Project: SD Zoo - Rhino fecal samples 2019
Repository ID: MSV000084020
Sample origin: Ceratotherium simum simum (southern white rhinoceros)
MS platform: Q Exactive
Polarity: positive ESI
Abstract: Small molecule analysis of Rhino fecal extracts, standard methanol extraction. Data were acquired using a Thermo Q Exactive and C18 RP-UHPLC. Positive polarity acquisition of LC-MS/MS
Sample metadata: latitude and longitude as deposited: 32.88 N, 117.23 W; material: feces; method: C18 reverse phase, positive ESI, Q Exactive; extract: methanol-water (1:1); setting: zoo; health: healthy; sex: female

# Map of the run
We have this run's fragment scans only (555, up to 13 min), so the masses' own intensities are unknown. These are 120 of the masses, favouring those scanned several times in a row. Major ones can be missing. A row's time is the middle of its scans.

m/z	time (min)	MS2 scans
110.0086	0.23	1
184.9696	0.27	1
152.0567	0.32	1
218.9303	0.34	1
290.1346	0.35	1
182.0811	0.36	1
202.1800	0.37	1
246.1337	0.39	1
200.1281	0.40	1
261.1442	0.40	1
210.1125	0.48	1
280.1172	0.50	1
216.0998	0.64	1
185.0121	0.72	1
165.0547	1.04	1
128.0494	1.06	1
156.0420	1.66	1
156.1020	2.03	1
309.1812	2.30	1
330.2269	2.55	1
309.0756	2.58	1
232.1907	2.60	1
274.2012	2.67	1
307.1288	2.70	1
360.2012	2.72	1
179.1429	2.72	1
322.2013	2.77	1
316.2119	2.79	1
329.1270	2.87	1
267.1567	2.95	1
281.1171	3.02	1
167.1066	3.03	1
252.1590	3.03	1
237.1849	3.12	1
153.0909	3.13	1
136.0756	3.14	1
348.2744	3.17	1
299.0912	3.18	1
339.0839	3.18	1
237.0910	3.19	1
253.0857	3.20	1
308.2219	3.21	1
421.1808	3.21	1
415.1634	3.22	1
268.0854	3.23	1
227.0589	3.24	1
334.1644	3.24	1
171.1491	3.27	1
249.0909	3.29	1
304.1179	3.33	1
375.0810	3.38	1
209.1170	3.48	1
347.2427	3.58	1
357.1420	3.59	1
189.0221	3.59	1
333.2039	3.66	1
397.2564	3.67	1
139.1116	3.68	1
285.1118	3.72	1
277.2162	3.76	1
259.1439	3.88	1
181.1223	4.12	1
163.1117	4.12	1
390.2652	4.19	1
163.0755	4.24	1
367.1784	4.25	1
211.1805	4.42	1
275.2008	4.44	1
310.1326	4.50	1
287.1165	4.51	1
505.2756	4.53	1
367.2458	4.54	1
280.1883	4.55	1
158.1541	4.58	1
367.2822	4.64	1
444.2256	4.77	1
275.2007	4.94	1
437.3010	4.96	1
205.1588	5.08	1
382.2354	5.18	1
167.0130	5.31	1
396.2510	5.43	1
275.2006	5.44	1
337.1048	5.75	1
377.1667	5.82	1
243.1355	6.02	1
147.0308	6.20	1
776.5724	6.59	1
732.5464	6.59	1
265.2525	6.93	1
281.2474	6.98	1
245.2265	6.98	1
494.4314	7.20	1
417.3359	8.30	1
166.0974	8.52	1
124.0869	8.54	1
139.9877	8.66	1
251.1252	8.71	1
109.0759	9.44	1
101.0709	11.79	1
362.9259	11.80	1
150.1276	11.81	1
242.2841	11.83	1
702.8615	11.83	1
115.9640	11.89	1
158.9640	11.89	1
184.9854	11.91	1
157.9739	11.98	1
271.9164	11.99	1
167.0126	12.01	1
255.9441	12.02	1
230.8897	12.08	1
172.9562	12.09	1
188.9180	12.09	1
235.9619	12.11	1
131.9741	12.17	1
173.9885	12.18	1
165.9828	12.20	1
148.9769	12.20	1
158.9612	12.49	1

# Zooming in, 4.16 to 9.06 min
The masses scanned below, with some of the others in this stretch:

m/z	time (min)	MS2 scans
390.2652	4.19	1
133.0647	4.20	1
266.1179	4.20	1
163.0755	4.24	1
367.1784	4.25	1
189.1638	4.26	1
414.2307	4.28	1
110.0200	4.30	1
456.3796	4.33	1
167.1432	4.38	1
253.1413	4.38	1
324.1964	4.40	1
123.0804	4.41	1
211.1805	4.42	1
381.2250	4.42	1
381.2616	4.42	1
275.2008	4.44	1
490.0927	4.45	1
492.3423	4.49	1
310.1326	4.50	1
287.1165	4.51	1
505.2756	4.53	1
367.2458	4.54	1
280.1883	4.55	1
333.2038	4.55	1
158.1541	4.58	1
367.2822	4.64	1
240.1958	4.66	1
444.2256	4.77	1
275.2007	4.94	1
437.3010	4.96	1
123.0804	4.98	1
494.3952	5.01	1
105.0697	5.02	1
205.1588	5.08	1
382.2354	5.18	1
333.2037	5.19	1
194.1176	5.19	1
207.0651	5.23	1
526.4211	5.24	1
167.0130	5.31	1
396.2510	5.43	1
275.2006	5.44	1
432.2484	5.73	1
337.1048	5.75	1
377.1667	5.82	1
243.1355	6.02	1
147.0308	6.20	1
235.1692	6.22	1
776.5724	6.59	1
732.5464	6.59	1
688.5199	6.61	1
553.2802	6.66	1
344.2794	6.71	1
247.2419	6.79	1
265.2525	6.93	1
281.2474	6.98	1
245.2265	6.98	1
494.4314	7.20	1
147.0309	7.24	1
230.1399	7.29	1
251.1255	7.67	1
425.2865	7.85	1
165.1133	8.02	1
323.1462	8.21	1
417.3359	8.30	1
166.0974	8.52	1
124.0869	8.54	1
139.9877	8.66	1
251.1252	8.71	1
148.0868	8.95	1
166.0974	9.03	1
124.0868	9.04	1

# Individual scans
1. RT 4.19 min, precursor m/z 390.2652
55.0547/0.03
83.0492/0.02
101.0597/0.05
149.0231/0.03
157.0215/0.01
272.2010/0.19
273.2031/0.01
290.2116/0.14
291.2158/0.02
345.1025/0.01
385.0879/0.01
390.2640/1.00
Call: Ion formula C23H36NO4+; adduct and structure open. A better scan would help confirm this.
Fragment ions: 55.0547 = C4H7+; 83.0492 = C5H7O+; 101.0597 = C5H9O2+; 149.0231 = C8H5O3+; 272.2010 = C18H26NO+ loss of C5H10O3; 290.2116 = C18H28NO2+ loss of C5H8O2; 390.2640 = C23H36NO4+ (precursor)

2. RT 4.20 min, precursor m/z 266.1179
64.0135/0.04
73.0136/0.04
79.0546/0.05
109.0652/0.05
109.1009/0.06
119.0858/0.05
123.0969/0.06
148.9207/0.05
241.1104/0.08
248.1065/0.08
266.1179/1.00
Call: Tentative composition C17H16NO2+. A better scan would help confirm this.
Fragment ions: 79.0546 = C6H7+ loss of C11H9NO2; 109.0652 = C7H9O+ loss of C10H7NO; 119.0858 = C9H11+ loss of C8H5NO2; 241.1104 = C15H15NO2+•; 248.1065 = C17H14NO+ loss of H2O; 266.1179 = C17H16NO2+ (precursor)

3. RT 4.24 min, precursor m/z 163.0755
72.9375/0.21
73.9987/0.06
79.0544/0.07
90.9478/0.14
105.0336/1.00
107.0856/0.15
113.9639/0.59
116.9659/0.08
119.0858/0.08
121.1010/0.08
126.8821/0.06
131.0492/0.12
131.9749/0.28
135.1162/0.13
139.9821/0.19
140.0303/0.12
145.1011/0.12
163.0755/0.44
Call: Ion formula C10H11O2+; adduct and structure open.

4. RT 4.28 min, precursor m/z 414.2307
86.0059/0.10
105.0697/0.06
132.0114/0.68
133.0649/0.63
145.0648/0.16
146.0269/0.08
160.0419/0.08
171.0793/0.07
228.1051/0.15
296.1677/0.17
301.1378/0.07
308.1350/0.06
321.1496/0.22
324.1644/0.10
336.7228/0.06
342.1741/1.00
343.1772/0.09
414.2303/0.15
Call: Ion formula C21H36NO5S+; adduct and structure open. A better scan would help confirm this.
Fragment ions: 86.0059 = C3H4NS+; 105.0697 = C8H9+; 132.0114 = C4H6NO2S+; 133.0649 = C9H9O+; 145.0648 = C10H9O+; 146.0269 = C5H8NO2S+; 160.0419 = C6H10NO2S+; 228.1051 = C11H18NO2S+ loss of C10H18O3; 296.1677 = C16H26NO2S+ loss of C5H10O3; 342.1741 = C17H28NO4S+ loss of C4H8O; 414.2303 = C21H36NO5S+ (precursor)

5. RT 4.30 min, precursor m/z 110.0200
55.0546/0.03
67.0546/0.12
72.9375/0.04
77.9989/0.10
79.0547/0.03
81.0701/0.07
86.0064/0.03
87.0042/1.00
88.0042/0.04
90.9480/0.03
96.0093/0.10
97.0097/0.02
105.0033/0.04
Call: Unknown.

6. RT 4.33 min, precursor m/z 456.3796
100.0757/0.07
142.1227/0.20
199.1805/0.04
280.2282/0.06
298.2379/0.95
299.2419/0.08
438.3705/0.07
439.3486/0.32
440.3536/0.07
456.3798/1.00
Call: C25H50N3O4+; most likely C25H49N3O4 as [M+H]+. No structure assigned. Class: Fatty Acyls.
Fragment ions: 100.0757 = C5H10NO+; 142.1227 = C8H16NO+; 199.1805 = C11H23N2O+; 280.2282 = C17H30NO2+ loss of C8H20N2O2; 298.2379 = C17H32NO3+ loss of C8H18N2O; 438.3705 = C25H48N3O3+ loss of H2O; 456.3798 = C25H50N3O4+ (precursor)

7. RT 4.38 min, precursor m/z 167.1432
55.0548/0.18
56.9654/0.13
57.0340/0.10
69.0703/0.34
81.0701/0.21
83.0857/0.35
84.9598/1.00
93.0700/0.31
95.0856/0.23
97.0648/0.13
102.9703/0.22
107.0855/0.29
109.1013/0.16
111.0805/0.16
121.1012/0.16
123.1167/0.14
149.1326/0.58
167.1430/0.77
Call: Ion formula C11H19O+; adduct and structure open.
Fragment ions: 55.0548 = C4H7+ loss of C7H12O; 57.0340 = C3H5O+ loss of C8H14; 69.0703 = C5H9+ loss of C6H10O; 81.0701 = C6H9+ loss of C5H10O; 83.0857 = C6H11+ loss of C5H8O; 93.0700 = C7H9+ loss of C4H10O; 95.0856 = C7H11+ loss of C4H8O; 97.0648 = C6H9O+ loss of C5H10; 107.0855 = C8H11+ loss of C3H8O; 109.1013 = C8H13+ loss of C3H6O; 111.0805 = C7H11O+ loss of C4H8; 121.1012 = C9H13+ loss of C2H6O; 123.1167 = C9H15+ loss of C2H4O; 149.1326 = C11H17+ loss of H2O; 167.1430 = C11H19O+ (precursor)

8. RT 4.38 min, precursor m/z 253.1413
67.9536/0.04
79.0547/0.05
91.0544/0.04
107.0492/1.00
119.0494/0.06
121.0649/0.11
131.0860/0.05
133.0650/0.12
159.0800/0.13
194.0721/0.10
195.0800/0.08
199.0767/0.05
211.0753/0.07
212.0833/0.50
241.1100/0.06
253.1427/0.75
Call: Likely Dodecanedioic acid, O=C(O)CCCCCCCCCCC(=O)O or a close isomer (C12H22O4, [M+Na]+). Class: Fatty Acyls. This ion alone may not settle the call.
Fragment ions: 79.0547 = C6H7+; 107.0492 = C7H7O+; 119.0494 = C8H7O+; 121.0649 = C8H9O+; 131.0860 = C10H11+; 133.0650 = C9H9O+; 253.1427 = C12H22NaO4+ (precursor)

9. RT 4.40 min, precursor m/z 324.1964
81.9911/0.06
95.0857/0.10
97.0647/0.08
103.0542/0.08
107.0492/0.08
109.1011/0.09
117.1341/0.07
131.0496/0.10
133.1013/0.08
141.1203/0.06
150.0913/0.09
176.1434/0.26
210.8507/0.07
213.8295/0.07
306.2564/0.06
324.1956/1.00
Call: Ion formula C21H26NO2+; adduct and structure open. A better scan would help confirm this.
Fragment ions: 95.0857 = C7H11+; 97.0647 = C6H9O+; 103.0542 = C8H7+; 107.0492 = C7H7O+; 109.1011 = C8H13+; 131.0496 = C9H7O+ loss of C12H19NO; 133.1013 = C10H13+ loss of C11H13NO2; 150.0913 = C9H12NO+ loss of C12H14O; 176.1434 = C12H18N+ loss of C9H8O2; 324.1956 = C21H26NO2+ (precursor)

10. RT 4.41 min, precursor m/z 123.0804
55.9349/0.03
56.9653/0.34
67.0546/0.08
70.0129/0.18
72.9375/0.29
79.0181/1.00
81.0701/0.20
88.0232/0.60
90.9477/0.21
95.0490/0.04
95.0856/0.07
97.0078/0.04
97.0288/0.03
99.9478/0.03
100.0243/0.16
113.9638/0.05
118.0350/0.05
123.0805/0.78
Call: C8H11O+; most likely C8H10O as [M+H]+. No structure assigned.

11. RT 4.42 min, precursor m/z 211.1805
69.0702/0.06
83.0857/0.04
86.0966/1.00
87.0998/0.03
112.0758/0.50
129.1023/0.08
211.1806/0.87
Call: [M+H]+ of C12H22N2O, probably N-cyclohexylpiperidine-1-carboxamide, O=C(NC1CCCCC1)N1CCCCC1.
Chance of each structure for C12H22N2O [M+H]+: 0.72 N-cyclohexylpiperidine-1-carboxamide, O=C(NC1CCCCC1)N1CCCCC1; 0.28 other
Fragment ions: 69.0702 = C5H9+ loss of C7H14N2O; 86.0966 = C5H12N+ from *N1CCCCC1; 112.0758 = C6H10NO+ from *C(=O)N1CCCCC1; 129.1023 = C6H13N2O+ from *NC(=O)N1CCCCC1; 211.1806 = C12H23N2O+ (precursor)

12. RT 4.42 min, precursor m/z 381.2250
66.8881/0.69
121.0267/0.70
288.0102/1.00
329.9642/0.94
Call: Tentative composition C19H34NaO6+. A better scan would help confirm this.

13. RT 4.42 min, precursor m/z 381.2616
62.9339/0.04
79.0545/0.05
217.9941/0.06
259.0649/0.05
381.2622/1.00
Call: Tentative composition C20H38NaO5+. A better scan would help confirm this.

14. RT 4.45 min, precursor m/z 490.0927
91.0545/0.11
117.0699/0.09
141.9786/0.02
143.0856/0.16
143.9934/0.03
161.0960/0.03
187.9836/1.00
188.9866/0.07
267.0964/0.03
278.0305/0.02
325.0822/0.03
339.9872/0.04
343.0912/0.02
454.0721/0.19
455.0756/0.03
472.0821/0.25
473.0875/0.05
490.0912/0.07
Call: Neutral losses: H2O to 472.0821, 2 H2O to 454.0721. By mass alone: 143.0856 C11H11+, 117.0699 C9H9+, 91.0545 C7H7+.

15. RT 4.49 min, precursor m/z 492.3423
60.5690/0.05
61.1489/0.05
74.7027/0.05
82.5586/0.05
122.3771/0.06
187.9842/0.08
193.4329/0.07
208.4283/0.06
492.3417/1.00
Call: Tentative composition C25H47N3NaO5+. This ion alone may not settle the call.

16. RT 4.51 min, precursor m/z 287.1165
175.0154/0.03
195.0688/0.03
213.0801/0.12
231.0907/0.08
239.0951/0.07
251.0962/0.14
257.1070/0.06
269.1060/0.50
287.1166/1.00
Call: Reads as metal adduct ion.

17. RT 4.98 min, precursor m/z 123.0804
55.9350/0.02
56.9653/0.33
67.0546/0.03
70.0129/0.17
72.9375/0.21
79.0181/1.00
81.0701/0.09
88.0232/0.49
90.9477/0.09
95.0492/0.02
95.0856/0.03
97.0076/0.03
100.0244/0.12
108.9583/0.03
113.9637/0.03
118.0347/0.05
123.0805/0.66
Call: C8H11O+; most likely C8H10O as [M+H]+. No structure assigned.

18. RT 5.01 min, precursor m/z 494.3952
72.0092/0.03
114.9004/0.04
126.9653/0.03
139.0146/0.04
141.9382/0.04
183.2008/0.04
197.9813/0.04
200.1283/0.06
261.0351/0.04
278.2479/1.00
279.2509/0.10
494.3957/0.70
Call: Tentative composition C28H52N3O4+. This ion alone may not settle the call.
Fragment ions: 139.0146 = C5H3N2O3+; 200.1283 = C10H18NO3+; 278.2479 = C18H32NO+; 494.3957 = C28H52N3O4+ (precursor)

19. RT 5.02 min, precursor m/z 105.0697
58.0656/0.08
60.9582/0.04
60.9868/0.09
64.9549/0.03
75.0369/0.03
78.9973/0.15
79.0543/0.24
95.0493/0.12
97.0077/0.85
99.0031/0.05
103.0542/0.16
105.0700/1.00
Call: Ion formula C8H9+; adduct and structure open.

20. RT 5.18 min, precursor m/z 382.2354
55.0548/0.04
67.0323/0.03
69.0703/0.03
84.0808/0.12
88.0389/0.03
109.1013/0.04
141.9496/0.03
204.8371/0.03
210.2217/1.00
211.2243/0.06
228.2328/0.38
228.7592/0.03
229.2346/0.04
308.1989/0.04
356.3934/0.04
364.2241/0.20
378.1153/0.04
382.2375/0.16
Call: Tentative composition C17H37NO6P+.
Fragment ions: 84.0808 = C5H10N+; 109.1013 = C8H13+; 210.2217 = C14H28N+ loss of C3H9O6P; 228.2328 = C14H30NO+ loss of C3H7O5P; 308.1989 = C14H31NO4P+ loss of C3H6O2; 364.2241 = C17H35NO5P+ loss of H2O; 382.2375 = C17H37NO6P+ (precursor)

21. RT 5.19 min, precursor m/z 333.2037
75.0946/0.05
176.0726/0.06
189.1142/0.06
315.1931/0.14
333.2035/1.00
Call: Tentative composition C18H30NaO4+. A better scan would help confirm this.

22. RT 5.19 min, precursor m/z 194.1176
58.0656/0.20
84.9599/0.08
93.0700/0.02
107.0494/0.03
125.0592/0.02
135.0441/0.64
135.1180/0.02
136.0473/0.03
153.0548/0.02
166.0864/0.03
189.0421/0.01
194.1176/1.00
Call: [M]+ of C11H16NO2; best candidate, uncertain: (4-carboxyphenyl)methyl-trimethylazanium, C[N+](C)(C)Cc1ccc(C(=O)O)cc1.
Chance of each structure for C11H16NO2 [M]+: 0.56 (4-carboxyphenyl)methyl-trimethylazanium, C[N+](C)(C)Cc1ccc(C(=O)O)cc1; 0.06 (3-carboxyphenyl)methyl-trimethylazanium, C[N+](C)(C)Cc1cccc(C(=O)O)c1; 0.38 other
Fragment ions: 58.0656 = C3H8N+ loss of C8H8O2; 107.0494 = C7H7O+ loss of C4H9NO; 135.0441 = C8H7O2+ loss of C3H9N; 166.0864 = C9H12NO2+ loss of C2H4; 194.1176 = C11H16NO2+ (precursor)

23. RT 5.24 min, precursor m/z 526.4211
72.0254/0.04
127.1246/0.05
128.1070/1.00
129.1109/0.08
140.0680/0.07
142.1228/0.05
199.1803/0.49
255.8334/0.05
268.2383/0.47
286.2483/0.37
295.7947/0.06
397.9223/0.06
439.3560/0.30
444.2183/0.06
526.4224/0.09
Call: C29H56N3O5+; most likely C29H55N3O5 as [M+H]+. No structure assigned. Class: Fatty Acyls.
Fragment ions: 128.1070 = C7H14NO+; 142.1228 = C8H16NO+; 199.1803 = C11H23N2O+; 268.2383 = C15H30N3O+; 286.2483 = C15H32N3O2+; 439.3560 = C28H45N3O+•; 526.4224 = C29H56N3O5+ (precursor)

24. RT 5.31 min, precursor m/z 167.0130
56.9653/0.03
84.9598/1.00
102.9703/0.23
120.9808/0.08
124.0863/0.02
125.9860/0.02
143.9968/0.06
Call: Reads as inorganic or metal-containing ion.

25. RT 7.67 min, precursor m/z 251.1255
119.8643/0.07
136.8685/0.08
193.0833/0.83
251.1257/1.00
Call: Ion formula C12H20NaO4+; adduct and structure open.
Fragment ions: 193.0833 = C9H14NaO3+ loss of C3H6O; 251.1257 = C12H20NaO4+ (precursor)

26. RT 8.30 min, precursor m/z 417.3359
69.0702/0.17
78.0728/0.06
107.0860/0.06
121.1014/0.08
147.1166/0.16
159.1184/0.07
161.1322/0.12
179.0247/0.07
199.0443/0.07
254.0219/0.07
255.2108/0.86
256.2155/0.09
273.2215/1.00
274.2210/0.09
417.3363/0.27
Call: Formula C27H44O3, ion [M+H]+. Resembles Tigogenin (CC1CCC2(OC1)OC1CC3C4CCC5CC(O)CCC5(C)C4CCC3(C)C1C2C) but not peak for peak; possibly an isomer.
Fragment ions: 69.0702 = C5H9+; 121.1014 = C9H13+; 147.1166 = C11H15+; 161.1322 = C12H17+; 255.2108 = C19H27+ loss of C8H18O3; 273.2215 = C19H29O+ loss of C8H16O2; 417.3363 = C27H45O3+ (precursor)

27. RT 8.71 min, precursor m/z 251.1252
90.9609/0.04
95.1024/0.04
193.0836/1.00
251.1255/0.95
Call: Ion formula C12H20NaO4+; adduct and structure open.
Fragment ions: 193.0836 = C9H14NaO3+ loss of C3H6O; 251.1255 = C12H20NaO4+ (precursor)

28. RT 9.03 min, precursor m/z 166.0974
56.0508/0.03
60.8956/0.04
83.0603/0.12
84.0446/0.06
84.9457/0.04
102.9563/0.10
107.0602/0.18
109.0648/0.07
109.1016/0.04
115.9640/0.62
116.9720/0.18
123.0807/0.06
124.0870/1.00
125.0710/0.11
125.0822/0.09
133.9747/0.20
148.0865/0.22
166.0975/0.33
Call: C8H12N3O+; most likely C8H11N3O as [M+H]+. No structure assigned.
Fragment ions: 83.0603 = C4H7N2+ loss of C4H5NO; 84.0446 = C4H6NO+ loss of C4H6N2; 107.0602 = C6H7N2+ loss of C2H5NO; 109.0648 = C7H9O+ loss of CH3N3; 124.0870 = C6H10N3+ loss of C2H2O; 125.0710 = C6H9N2O+ loss of C2H3N; 148.0865 = C8H10N3+ loss of H2O; 166.0975 = C8H12N3O+ (precursor)

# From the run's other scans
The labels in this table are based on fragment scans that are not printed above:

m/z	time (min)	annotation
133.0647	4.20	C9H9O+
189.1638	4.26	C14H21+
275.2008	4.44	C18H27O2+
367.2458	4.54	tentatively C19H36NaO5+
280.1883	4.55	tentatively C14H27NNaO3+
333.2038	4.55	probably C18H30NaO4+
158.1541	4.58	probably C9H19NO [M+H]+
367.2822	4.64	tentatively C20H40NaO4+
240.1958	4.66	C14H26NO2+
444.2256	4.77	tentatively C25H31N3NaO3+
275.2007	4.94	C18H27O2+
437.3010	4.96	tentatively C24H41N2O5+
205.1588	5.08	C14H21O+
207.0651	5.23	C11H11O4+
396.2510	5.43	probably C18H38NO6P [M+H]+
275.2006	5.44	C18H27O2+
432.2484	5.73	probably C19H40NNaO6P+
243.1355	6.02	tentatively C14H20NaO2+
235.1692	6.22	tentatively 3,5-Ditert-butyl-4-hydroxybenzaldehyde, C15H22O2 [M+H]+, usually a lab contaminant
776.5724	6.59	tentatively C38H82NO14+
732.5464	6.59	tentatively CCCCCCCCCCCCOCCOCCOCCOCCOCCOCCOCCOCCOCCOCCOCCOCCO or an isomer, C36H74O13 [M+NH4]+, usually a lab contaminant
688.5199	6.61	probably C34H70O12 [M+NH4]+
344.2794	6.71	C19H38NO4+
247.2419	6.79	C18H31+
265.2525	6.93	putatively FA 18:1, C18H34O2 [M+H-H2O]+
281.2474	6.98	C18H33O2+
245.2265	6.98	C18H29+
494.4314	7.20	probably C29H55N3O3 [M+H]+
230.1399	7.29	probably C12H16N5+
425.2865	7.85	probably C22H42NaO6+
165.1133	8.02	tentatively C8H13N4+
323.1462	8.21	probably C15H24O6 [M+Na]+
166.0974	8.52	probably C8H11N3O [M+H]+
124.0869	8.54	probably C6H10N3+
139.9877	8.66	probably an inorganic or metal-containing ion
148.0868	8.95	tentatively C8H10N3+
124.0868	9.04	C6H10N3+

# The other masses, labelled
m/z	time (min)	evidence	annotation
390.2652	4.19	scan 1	probably C23H36NO4+
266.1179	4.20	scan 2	tentatively C17H16NO2+
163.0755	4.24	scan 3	probably C10H11O2+
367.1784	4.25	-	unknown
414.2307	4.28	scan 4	probably C21H36NO5S+
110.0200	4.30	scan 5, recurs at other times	unknown (perhaps background, or a peak's tail)
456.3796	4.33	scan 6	probably C25H49N3O4 [M+H]+
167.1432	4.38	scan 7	C11H19O+
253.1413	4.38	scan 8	likely Dodecanedioic acid or an isomer, C12H22O4 [M+Na]+
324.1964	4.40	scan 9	probably C21H26NO2+
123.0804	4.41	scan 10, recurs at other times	probably C8H10O [M+H]+ (perhaps background, or a peak's tail)
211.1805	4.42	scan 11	likely N-cyclohexylpiperidine-1-carboxamide, C12H22N2O [M+H]+, usually a lab contaminant
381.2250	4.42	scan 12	tentatively C19H34NaO6+
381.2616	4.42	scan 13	tentatively C20H38NaO5+
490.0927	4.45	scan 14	unknown
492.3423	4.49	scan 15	tentatively C25H47N3NaO5+
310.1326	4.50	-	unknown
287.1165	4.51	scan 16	probably a metal adduct ion
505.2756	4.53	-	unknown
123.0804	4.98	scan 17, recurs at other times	probably C8H10O [M+H]+ (perhaps background, or a peak's tail)
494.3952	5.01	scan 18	tentatively C28H52N3O4+
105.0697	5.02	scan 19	probably C8H9+
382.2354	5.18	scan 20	tentatively C17H37NO6P+
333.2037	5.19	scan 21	tentatively C18H30NaO4+
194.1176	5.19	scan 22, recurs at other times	tentatively (4-carboxyphenyl)methyl-trimethylazanium, C11H16NO2 [M]+, usually a lab contaminant (perhaps background, or a peak's tail)
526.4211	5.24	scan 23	probably C29H55N3O5 [M+H]+
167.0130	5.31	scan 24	probably an inorganic or metal-containing ion
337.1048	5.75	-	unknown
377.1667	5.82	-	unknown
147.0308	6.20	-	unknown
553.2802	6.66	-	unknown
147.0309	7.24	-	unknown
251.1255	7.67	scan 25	C12H20NaO4+
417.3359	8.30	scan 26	tentatively Tigogenin or an isomer, C27H44O3 [M+H]+
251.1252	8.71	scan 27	C12H20NaO4+
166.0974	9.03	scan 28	probably C8H11N3O [M+H]+